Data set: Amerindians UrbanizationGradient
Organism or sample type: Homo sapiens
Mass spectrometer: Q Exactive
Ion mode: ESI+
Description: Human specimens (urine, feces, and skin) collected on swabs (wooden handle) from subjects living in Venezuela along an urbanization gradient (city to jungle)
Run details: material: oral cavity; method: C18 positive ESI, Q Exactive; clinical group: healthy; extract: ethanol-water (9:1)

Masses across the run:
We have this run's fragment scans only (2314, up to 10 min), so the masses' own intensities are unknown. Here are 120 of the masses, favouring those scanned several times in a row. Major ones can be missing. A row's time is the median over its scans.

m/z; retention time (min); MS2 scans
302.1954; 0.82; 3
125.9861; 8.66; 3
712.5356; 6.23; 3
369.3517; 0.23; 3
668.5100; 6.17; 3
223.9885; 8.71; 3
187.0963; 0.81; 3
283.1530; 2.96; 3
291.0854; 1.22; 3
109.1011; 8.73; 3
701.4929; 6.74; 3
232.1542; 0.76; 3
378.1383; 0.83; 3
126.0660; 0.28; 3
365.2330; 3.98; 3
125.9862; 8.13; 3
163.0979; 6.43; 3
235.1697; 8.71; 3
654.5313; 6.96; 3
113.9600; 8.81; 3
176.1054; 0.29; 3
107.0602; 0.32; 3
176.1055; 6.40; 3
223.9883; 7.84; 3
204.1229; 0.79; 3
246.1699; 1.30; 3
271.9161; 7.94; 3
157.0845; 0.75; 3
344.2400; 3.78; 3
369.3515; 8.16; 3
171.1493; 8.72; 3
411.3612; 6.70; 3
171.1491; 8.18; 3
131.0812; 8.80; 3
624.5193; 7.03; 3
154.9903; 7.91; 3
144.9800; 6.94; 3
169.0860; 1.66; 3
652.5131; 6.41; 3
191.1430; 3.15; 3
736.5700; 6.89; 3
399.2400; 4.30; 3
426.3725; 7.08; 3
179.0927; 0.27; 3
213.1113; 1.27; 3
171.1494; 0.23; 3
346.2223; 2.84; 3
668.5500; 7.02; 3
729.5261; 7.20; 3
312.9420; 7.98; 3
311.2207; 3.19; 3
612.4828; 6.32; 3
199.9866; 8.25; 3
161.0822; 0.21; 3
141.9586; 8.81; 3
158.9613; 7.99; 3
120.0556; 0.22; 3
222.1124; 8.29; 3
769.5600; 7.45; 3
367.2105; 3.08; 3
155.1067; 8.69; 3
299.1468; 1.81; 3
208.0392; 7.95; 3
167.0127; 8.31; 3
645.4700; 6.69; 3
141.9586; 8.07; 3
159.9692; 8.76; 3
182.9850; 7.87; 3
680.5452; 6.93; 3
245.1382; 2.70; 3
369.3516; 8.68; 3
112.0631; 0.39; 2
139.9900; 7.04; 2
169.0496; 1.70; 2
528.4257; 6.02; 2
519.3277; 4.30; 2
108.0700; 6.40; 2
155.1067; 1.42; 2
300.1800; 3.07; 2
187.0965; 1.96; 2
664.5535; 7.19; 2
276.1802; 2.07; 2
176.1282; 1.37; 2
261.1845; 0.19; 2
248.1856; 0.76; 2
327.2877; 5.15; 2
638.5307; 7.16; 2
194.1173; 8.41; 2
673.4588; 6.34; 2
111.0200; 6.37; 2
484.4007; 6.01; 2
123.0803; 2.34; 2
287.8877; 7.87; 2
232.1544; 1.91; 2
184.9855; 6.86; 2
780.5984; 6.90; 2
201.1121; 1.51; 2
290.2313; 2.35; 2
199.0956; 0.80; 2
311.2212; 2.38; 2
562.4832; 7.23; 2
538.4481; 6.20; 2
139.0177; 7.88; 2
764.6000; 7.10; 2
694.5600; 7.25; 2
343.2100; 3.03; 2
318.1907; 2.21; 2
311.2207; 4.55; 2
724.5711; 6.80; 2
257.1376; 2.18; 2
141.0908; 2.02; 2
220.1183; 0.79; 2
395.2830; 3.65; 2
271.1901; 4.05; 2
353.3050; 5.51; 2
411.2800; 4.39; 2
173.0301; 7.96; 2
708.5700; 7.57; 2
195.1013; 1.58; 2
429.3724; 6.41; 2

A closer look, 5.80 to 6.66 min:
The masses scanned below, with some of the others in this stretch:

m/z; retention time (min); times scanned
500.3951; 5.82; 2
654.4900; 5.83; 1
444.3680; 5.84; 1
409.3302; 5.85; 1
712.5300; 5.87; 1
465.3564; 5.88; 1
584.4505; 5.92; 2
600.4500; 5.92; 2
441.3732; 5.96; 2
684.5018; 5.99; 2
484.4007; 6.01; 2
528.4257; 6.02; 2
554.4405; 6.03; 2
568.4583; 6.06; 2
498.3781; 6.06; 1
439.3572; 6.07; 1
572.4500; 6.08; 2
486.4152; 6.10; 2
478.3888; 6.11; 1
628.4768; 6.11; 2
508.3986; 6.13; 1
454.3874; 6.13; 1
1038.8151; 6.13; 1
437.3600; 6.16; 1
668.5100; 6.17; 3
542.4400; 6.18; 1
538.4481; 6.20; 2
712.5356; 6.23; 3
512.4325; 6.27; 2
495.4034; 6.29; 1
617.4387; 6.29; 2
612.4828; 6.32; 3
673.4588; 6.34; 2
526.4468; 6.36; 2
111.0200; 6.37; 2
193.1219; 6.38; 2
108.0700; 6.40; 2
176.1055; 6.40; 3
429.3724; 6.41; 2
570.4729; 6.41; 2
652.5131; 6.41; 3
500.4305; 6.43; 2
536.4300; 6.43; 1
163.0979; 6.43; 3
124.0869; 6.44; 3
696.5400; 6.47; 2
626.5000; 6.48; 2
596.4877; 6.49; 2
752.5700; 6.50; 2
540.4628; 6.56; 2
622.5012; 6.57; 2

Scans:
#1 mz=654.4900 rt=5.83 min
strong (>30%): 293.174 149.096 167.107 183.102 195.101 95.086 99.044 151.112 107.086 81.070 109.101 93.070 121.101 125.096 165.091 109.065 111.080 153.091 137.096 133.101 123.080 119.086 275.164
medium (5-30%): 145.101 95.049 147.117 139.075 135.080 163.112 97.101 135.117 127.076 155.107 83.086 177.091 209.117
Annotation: Low-mass fragments fit 155.107 C9H15O2+, 147.117 C11H15+, 145.101 C11H13+, 135.117 C10H15+, 127.076 C7H11O2+, 119.086 C9H11+, 109.101 C8H13+, 109.065 C7H9O+, 107.086 C8H11+, 97.101 C7H13+, 95.086 C7H11+, 93.070 C7H9+, 83.086 C6H11+, 81.070 C6H9+. Ranked ion formulas (unconfirmed): C37H68NO8+ 0.22. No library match.

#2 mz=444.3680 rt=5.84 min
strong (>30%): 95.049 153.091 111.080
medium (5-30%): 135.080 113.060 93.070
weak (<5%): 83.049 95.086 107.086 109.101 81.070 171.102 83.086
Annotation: Tentative composition C25H50NO5+.
Fragment ions:
- 113.060 C6H9O2+
- 111.080 C7H11O+
- 95.049 C6H7O+
- 93.070 C7H9+

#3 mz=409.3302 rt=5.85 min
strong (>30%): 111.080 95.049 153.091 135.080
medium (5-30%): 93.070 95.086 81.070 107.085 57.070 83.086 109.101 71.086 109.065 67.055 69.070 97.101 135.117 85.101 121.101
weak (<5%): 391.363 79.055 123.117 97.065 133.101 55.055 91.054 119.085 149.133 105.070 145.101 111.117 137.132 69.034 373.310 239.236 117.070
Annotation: Composition C25H45O4+; not identified further.
Fragment ions:
- 135.117 C10H15+
- 111.080 C7H11O+
- 109.101 C8H13+
- 109.065 C7H9O+
- 107.085 C8H11+
- 97.101 C7H13+
- 95.086 C7H11+
- 95.049 C6H7O+
- 93.070 C7H9+
- 85.101 C6H13+
- 83.086 C6H11+
- 81.070 C6H9+
- 71.086 C5H11+
- 69.070 C5H9+
- 67.055 C5H7+
- 57.070 C4H9+

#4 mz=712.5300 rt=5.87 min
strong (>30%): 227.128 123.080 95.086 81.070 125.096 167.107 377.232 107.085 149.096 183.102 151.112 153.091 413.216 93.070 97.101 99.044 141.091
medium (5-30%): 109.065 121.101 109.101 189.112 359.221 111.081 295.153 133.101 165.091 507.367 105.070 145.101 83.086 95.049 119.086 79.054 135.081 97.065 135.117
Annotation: Low-mass fragments fit 145.101 C11H13+, 135.117 C10H15+, 119.086 C9H11+, 111.081 C7H11O+, 109.101 C8H13+, 109.065 C7H9O+, 107.085 C8H11+, 105.070 C8H9+, 97.101 C7H13+, 97.065 C6H9O+, 95.086 C7H11+, 95.049 C6H7O+, 93.070 C7H9+, 83.086 C6H11+, 81.070 C6H9+, 79.054 C6H7+. Ranked ion formulas (unconfirmed): C47H70NO4+ 0.29; C40H75NO7P+ 0.16; C38H75NNaO9+ 0.08. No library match.

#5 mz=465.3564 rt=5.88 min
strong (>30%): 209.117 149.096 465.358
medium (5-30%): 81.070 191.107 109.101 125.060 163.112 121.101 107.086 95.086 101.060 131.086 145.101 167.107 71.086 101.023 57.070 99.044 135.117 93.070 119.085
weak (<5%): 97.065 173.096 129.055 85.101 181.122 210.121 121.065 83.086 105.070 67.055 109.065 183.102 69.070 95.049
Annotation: Tentative composition C28H49O5+. May be an in-source fragment.
Fragment ions:
- 465.358 C28H49O5+ (precursor)
- 209.117 C12H17O3+
- 191.107 C12H15O2+
- 181.122 C11H17O2+
- 173.096 C12H13O+
- 167.107 C10H15O2+
- 163.112 C11H15O+
- 145.101 C11H13+
- 135.117 C10H15+
- 131.086 C10H11+
- 129.055 C6H9O3+
- 125.060 C7H9O2+
- 121.065 C8H9O+
- 119.085 C9H11+
- 109.101 C8H13+
- 107.086 C8H11+
- 101.060 C5H9O2+
- 101.023 C4H5O3+
- 99.044 C5H7O2+
- 97.065 C6H9O+
- 95.086 C7H11+
- 93.070 C7H9+
- 85.101 C6H13+
- 83.086 C6H11+
- 81.070 C6H9+
- 71.086 C5H11+
- 57.070 C4H9+

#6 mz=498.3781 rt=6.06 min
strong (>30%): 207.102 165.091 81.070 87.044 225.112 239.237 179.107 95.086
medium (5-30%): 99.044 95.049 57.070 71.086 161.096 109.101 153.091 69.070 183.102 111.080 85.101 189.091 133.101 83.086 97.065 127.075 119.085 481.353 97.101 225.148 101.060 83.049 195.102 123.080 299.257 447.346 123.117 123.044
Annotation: Tentative composition C28H52NO6+.
Fragment ions:
- 481.353 C28H49O6+ loss of NH3
- 299.257 C18H35O3+
- 239.237 C16H31O+
- 225.148 C13H21O3+
- 225.112 C12H17O4+
- 207.102 C12H15O3+
- 195.102 C11H15O3+
- 189.091 C12H13O2+
- 183.102 C10H15O3+
- 179.107 C11H15O2+
- 165.091 C10H13O2+
- 161.096 C11H13O+
- 127.075 C7H11O2+
- 123.117 C9H15+
- 123.044 C7H7O2+
- 119.085 C9H11+
- 111.080 C7H11O+
- 109.101 C8H13+
- 101.060 C5H9O2+
- 99.044 C5H7O2+
- 97.101 C7H13+
- 97.065 C6H9O+
- 95.086 C7H11+
- 95.049 C6H7O+
- 87.044 C4H7O2+
- 85.101 C6H13+
- 83.086 C6H11+
- 83.049 C5H7O+
- 81.070 C6H9+
- 71.086 C5H11+
- 69.070 C5H9+
- 57.070 C4H9+

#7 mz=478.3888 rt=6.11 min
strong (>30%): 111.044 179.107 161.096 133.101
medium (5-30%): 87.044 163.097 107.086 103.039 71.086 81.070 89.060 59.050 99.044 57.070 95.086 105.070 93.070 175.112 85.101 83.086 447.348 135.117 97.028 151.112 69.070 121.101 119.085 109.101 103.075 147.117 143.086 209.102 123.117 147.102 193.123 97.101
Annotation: Composition C29H52NO4+; not identified further.
Fragment ions:
- 447.348 C28H47O4+ loss of CH5N
- 193.123 C12H17O2+
- 179.107 C11H15O2+
- 175.112 C12H15O+
- 163.097 C7H15O4+
- 161.096 C11H13O+
- 147.117 C11H15+
- 147.102 C7H15O3+
- 143.086 C11H11+
- 135.117 C10H15+
- 123.117 C9H15+
- 119.085 C9H11+
- 111.044 C6H7O2+
- 109.101 C8H13+
- 107.086 C8H11+
- 105.070 C8H9+
- 103.075 C5H11O2+
- 103.039 C4H7O3+
- 99.044 C5H7O2+
- 97.101 C7H13+
- 97.028 C5H5O2+
- 95.086 C7H11+
- 93.070 C7H9+
- 87.044 C4H7O2+
- 85.101 C6H13+
- 83.086 C6H11+
- 81.070 C6H9+
- 71.086 C5H11+
- 69.070 C5H9+
- 59.050 C3H7O+
- 57.070 C4H9+

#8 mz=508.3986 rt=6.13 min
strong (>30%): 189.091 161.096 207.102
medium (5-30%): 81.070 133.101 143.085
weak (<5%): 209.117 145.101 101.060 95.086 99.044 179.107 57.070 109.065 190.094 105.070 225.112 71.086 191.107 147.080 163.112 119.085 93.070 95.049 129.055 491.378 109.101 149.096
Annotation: C30H54NO5+; most likely C30H50O5 as [M+NH4]+. No structure assigned.
Fragment ions:
- 209.117 C12H17O3+
- 207.102 C12H15O3+
- 189.091 C12H13O2+
- 161.096 C11H13O+
- 145.101 C11H13+
- 143.085 C11H11+
- 101.060 C5H9O2+
- 95.086 C7H11+
- 81.070 C6H9+

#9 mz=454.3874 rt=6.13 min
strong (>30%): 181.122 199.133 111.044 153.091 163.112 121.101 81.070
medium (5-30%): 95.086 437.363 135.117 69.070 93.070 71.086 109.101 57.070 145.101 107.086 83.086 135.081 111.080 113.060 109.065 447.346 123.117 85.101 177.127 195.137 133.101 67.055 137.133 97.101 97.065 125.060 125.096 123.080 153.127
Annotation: C27H52NO4+; most likely C27H48O4 as [M+NH4]+. No structure assigned.
Fragment ions:
- 437.363 C27H49O4+ loss of NH3
- 199.133 C11H19O3+
- 195.137 C12H19O2+
- 181.122 C11H17O2+
- 177.127 C12H17O+
- 163.112 C11H15O+
- 153.127 C10H17O+
- 145.101 C11H13+
- 137.133 C10H17+
- 135.117 C10H15+
- 125.060 C7H9O2+
- 123.117 C9H15+
- 113.060 C6H9O2+
- 111.080 C7H11O+
- 111.044 C6H7O2+
- 109.101 C8H13+
- 109.065 C7H9O+
- 107.086 C8H11+
- 97.101 C7H13+
- 97.065 C6H9O+
- 95.086 C7H11+
- 93.070 C7H9+
- 85.101 C6H13+
- 83.086 C6H11+
- 81.070 C6H9+
- 71.086 C5H11+
- 69.070 C5H9+
- 67.055 C5H7+
- 57.070 C4H9+

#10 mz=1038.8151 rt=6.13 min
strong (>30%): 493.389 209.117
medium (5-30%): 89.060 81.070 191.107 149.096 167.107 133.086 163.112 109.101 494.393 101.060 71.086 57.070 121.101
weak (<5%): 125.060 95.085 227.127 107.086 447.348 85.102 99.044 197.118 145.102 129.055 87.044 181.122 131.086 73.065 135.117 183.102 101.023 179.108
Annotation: C60H112NO12+; most likely C30H54O6 as [2M+NH4]+. No structure assigned. This ion alone may not settle the call.
Fragment ions:
- 493.389 C30H53O5+
- 227.127 C12H19O4+
- 209.117 C12H17O3+
- 191.107 C12H15O2+
- 167.107 C10H15O2+
- 163.112 C11H15O+
- 125.060 C7H9O2+
- 109.101 C8H13+
- 101.060 C5H9O2+
- 95.085 C7H11+
- 81.070 C6H9+
- 71.086 C5H11+
- 57.070 C4H9+

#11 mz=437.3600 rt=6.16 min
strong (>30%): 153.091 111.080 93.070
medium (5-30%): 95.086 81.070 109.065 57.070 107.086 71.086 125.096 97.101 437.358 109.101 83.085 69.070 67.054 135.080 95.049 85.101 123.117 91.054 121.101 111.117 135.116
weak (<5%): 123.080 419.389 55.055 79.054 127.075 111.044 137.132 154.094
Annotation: Elutes with scan 9, and the two masses fit one molecule, C27H48O4, as [M+NH4]+ there and [M+H]+ here. So this ion is probably C27H49O4+.
Fragment ions:
- 437.358 C27H49O4+ (precursor)
- 135.116 C10H15+
- 123.117 C9H15+
- 111.117 C8H15+
- 111.080 C7H11O+
- 109.101 C8H13+
- 109.065 C7H9O+
- 107.086 C8H11+
- 97.101 C7H13+
- 95.086 C7H11+
- 95.049 C6H7O+
- 93.070 C7H9+
- 91.054 C7H7+
- 85.101 C6H13+
- 83.085 C6H11+
- 81.070 C6H9+
- 71.086 C5H11+
- 69.070 C5H9+
- 67.054 C5H7+
- 57.070 C4H9+
- 55.055 C4H7+

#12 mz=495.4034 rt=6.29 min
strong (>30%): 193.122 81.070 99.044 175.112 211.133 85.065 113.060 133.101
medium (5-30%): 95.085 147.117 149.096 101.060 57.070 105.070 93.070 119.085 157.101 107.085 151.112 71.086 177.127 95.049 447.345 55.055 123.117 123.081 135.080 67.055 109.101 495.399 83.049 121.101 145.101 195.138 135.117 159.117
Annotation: Tentative composition C30H55O5+. This ion alone may not settle the call.
Fragment ions:
- 495.399 C30H55O5+ (precursor)
- 447.345 C28H47O4+
- 211.133 C12H19O3+
- 195.138 C12H19O2+
- 193.122 C12H17O2+
- 177.127 C12H17O+
- 175.112 C12H15O+
- 159.117 C12H15+
- 157.101 C12H13+
- 147.117 C11H15+
- 145.101 C11H13+
- 135.117 C10H15+
- 123.117 C9H15+
- 119.085 C9H11+
- 113.060 C6H9O2+
- 109.101 C8H13+
- 107.085 C8H11+
- 105.070 C8H9+
- 101.060 C5H9O2+
- 99.044 C5H7O2+
- 95.085 C7H11+
- 95.049 C6H7O+
- 93.070 C7H9+
- 85.065 C5H9O+
- 83.049 C5H7O+
- 81.070 C6H9+
- 71.086 C5H11+
- 67.055 C5H7+
- 57.070 C4H9+
- 55.055 C4H7+

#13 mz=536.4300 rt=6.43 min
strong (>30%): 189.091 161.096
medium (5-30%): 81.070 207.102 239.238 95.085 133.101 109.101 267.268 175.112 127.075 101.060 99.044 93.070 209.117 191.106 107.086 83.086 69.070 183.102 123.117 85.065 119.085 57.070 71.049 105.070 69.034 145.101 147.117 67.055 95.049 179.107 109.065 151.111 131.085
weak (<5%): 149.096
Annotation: Tentative composition C32H58NO5+. This ion alone may not settle the call.
Fragment ions:
- 267.268 C18H35O+
- 239.238 C16H31O+
- 209.117 C12H17O3+
- 207.102 C12H15O3+
- 191.106 C12H15O2+
- 189.091 C12H13O2+
- 183.102 C10H15O3+
- 179.107 C11H15O2+
- 175.112 C12H15O+
- 161.096 C11H13O+
- 147.117 C11H15+
- 145.101 C11H13+
- 131.085 C10H11+
- 127.075 C7H11O2+
- 123.117 C9H15+
- 119.085 C9H11+
- 109.101 C8H13+
- 109.065 C7H9O+
- 107.086 C8H11+
- 105.070 C8H9+
- 101.060 C5H9O2+
- 99.044 C5H7O2+
- 95.085 C7H11+
- 95.049 C6H7O+
- 93.070 C7H9+
- 85.065 C5H9O+
- 83.086 C6H11+
- 81.070 C6H9+
- 71.049 C4H7O+
- 69.070 C5H9+
- 69.034 C4H5O+
- 67.055 C5H7+
- 57.070 C4H9+

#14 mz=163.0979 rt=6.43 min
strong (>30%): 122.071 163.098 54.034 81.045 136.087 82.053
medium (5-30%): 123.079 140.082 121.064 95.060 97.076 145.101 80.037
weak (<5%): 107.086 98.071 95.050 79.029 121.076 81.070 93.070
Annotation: Composition C8H11N4+; not identified further.
Fragment ions:
- 163.098 C8H11N4+ (precursor)
- 136.087 C7H10N3+ loss of HCN
- 122.071 C6H8N3+ loss of C2H3N
- 121.064 C6H7N3+•
- 98.071 C4H8N3+ loss of C4H3N
- 97.076 C5H9N2+ loss of C3H2N2
- 95.060 C5H7N2+ loss of C3H4N2
- 81.045 C4H5N2+ loss of C4H6N2
- 54.034 C3H4N+

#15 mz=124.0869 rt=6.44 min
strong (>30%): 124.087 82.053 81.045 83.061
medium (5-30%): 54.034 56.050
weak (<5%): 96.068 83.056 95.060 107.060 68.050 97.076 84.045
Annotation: Composition C6H10N3+; not identified further.
Fragment ions:
- 124.087 C6H10N3+ (precursor)
- 107.060 C6H7N2+ loss of NH3
- 97.076 C5H9N2+ loss of HCN
- 95.060 C5H7N2+ loss of CH3N
- 83.061 C4H7N2+ loss of C2H3N
- 81.045 C4H5N2+ loss of C2H5N
- 68.050 C4H6N+ loss of C2H4N2
- 56.050 C3H6N+ loss of C3H4N2
- 54.034 C3H4N+ loss of C3H6N2

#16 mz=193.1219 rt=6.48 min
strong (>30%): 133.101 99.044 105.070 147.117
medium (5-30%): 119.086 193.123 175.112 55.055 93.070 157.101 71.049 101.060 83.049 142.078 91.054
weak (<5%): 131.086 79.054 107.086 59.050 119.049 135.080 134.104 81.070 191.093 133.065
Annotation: Composition C12H17O2+; not identified further.
Fragment ions:
- 193.123 C12H17O2+ (precursor)
- 175.112 C12H15O+ loss of H2O
- 157.101 C12H13+ loss of 2 H2O
- 147.117 C11H15+ loss of CH2O2
- 131.086 C10H11+ loss of C2H6O2
- 119.086 C9H11+ loss of C3H6O2
- 105.070 C8H9+ loss of C4H8O2
- 101.060 C5H9O2+ loss of C7H8
- 99.044 C5H7O2+ loss of C7H10
- 93.070 C7H9+
- 91.054 C7H7+
- 83.049 C5H7O+
- 71.049 C4H7O+
- 55.055 C4H7+

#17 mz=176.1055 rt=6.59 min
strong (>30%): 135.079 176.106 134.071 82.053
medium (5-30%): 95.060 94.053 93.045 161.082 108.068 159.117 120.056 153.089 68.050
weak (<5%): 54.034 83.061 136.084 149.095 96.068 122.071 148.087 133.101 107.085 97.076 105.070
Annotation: Low-mass fragments fit 134.071 C7H8N3+, 68.050 C4H6N+. Formula: undetermined. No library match.

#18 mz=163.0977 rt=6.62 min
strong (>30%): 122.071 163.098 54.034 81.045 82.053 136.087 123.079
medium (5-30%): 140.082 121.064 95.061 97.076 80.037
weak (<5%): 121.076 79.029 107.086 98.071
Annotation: Composition C8H11N4+; not identified further.
Fragment ions:
- 163.098 C8H11N4+ (precursor)
- 136.087 C7H10N3+ loss of HCN
- 122.071 C6H8N3+ loss of C2H3N
- 121.076 C7H9N2+ loss of CH2N2
- 121.064 C6H7N3+•
- 97.076 C5H9N2+ loss of C3H2N2
- 95.061 C5H7N2+ loss of C3H4N2
- 81.045 C4H5N2+ loss of C4H6N2
- 79.029 C4H3N2+ loss of C4H8N2
- 54.034 C3H4N+

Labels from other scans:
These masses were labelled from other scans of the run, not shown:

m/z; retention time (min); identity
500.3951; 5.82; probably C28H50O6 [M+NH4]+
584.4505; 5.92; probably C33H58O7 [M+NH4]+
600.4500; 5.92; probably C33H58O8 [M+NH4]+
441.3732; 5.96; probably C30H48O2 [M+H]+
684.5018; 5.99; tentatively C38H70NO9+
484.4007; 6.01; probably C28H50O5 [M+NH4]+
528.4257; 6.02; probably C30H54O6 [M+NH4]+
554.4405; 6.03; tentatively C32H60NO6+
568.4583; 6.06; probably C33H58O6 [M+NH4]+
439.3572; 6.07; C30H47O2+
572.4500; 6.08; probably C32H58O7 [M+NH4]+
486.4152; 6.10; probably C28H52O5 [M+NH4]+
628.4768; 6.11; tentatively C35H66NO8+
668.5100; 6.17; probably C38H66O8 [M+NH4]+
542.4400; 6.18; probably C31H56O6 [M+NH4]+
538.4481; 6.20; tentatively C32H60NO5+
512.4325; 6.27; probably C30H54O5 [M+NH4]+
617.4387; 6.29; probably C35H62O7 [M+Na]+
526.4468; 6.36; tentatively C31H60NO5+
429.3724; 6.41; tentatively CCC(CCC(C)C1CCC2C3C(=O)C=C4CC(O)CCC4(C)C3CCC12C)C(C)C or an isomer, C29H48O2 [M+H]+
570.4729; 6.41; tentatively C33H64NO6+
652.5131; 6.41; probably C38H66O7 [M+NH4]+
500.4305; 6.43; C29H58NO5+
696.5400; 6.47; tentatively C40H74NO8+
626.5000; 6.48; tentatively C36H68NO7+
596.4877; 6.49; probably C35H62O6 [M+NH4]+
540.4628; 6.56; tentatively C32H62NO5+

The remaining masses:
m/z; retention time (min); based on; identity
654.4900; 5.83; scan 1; unlabelled
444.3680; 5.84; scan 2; tentatively C25H50NO5+
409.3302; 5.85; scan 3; C25H45O4+
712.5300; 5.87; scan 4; unlabelled
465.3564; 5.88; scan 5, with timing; probably [M+H-H2O]+ of the molecule that gives 500.3951 (C28H50O6)
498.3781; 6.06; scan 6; tentatively C28H52NO6+
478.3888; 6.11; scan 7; C29H52NO4+
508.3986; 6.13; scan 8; probably C30H50O5 [M+NH4]+
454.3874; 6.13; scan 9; probably C27H48O4 [M+NH4]+
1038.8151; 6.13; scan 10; probably C30H54O6 [2M+NH4]+
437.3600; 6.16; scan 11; C27H49O4+
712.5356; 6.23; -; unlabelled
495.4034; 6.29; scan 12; tentatively C30H55O5+
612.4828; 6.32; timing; probably [M+NH4]+ of the molecule that gives 617.4387 (C35H62O7)
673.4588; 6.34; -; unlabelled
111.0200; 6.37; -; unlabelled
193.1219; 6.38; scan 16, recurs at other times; C12H17O2+ (perhaps background, or a peak's tail)
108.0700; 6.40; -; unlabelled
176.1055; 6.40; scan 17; unlabelled
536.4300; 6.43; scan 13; tentatively C32H58NO5+
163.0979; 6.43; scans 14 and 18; C8H11N4+
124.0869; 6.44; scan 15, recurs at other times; C6H10N3+ (perhaps background, or a peak's tail)
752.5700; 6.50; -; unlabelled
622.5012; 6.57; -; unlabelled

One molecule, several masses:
- At 5.82 min, 2 masses probably come from one molecule, C28H50O6: 500.3951 [M+NH4]+ and 465.3564 [M+H-H2O]+.
- At 6.29 min, 2 masses probably come from one molecule, C35H62O7: 617.4387 [M+Na]+ and 612.4828 [M+NH4]+.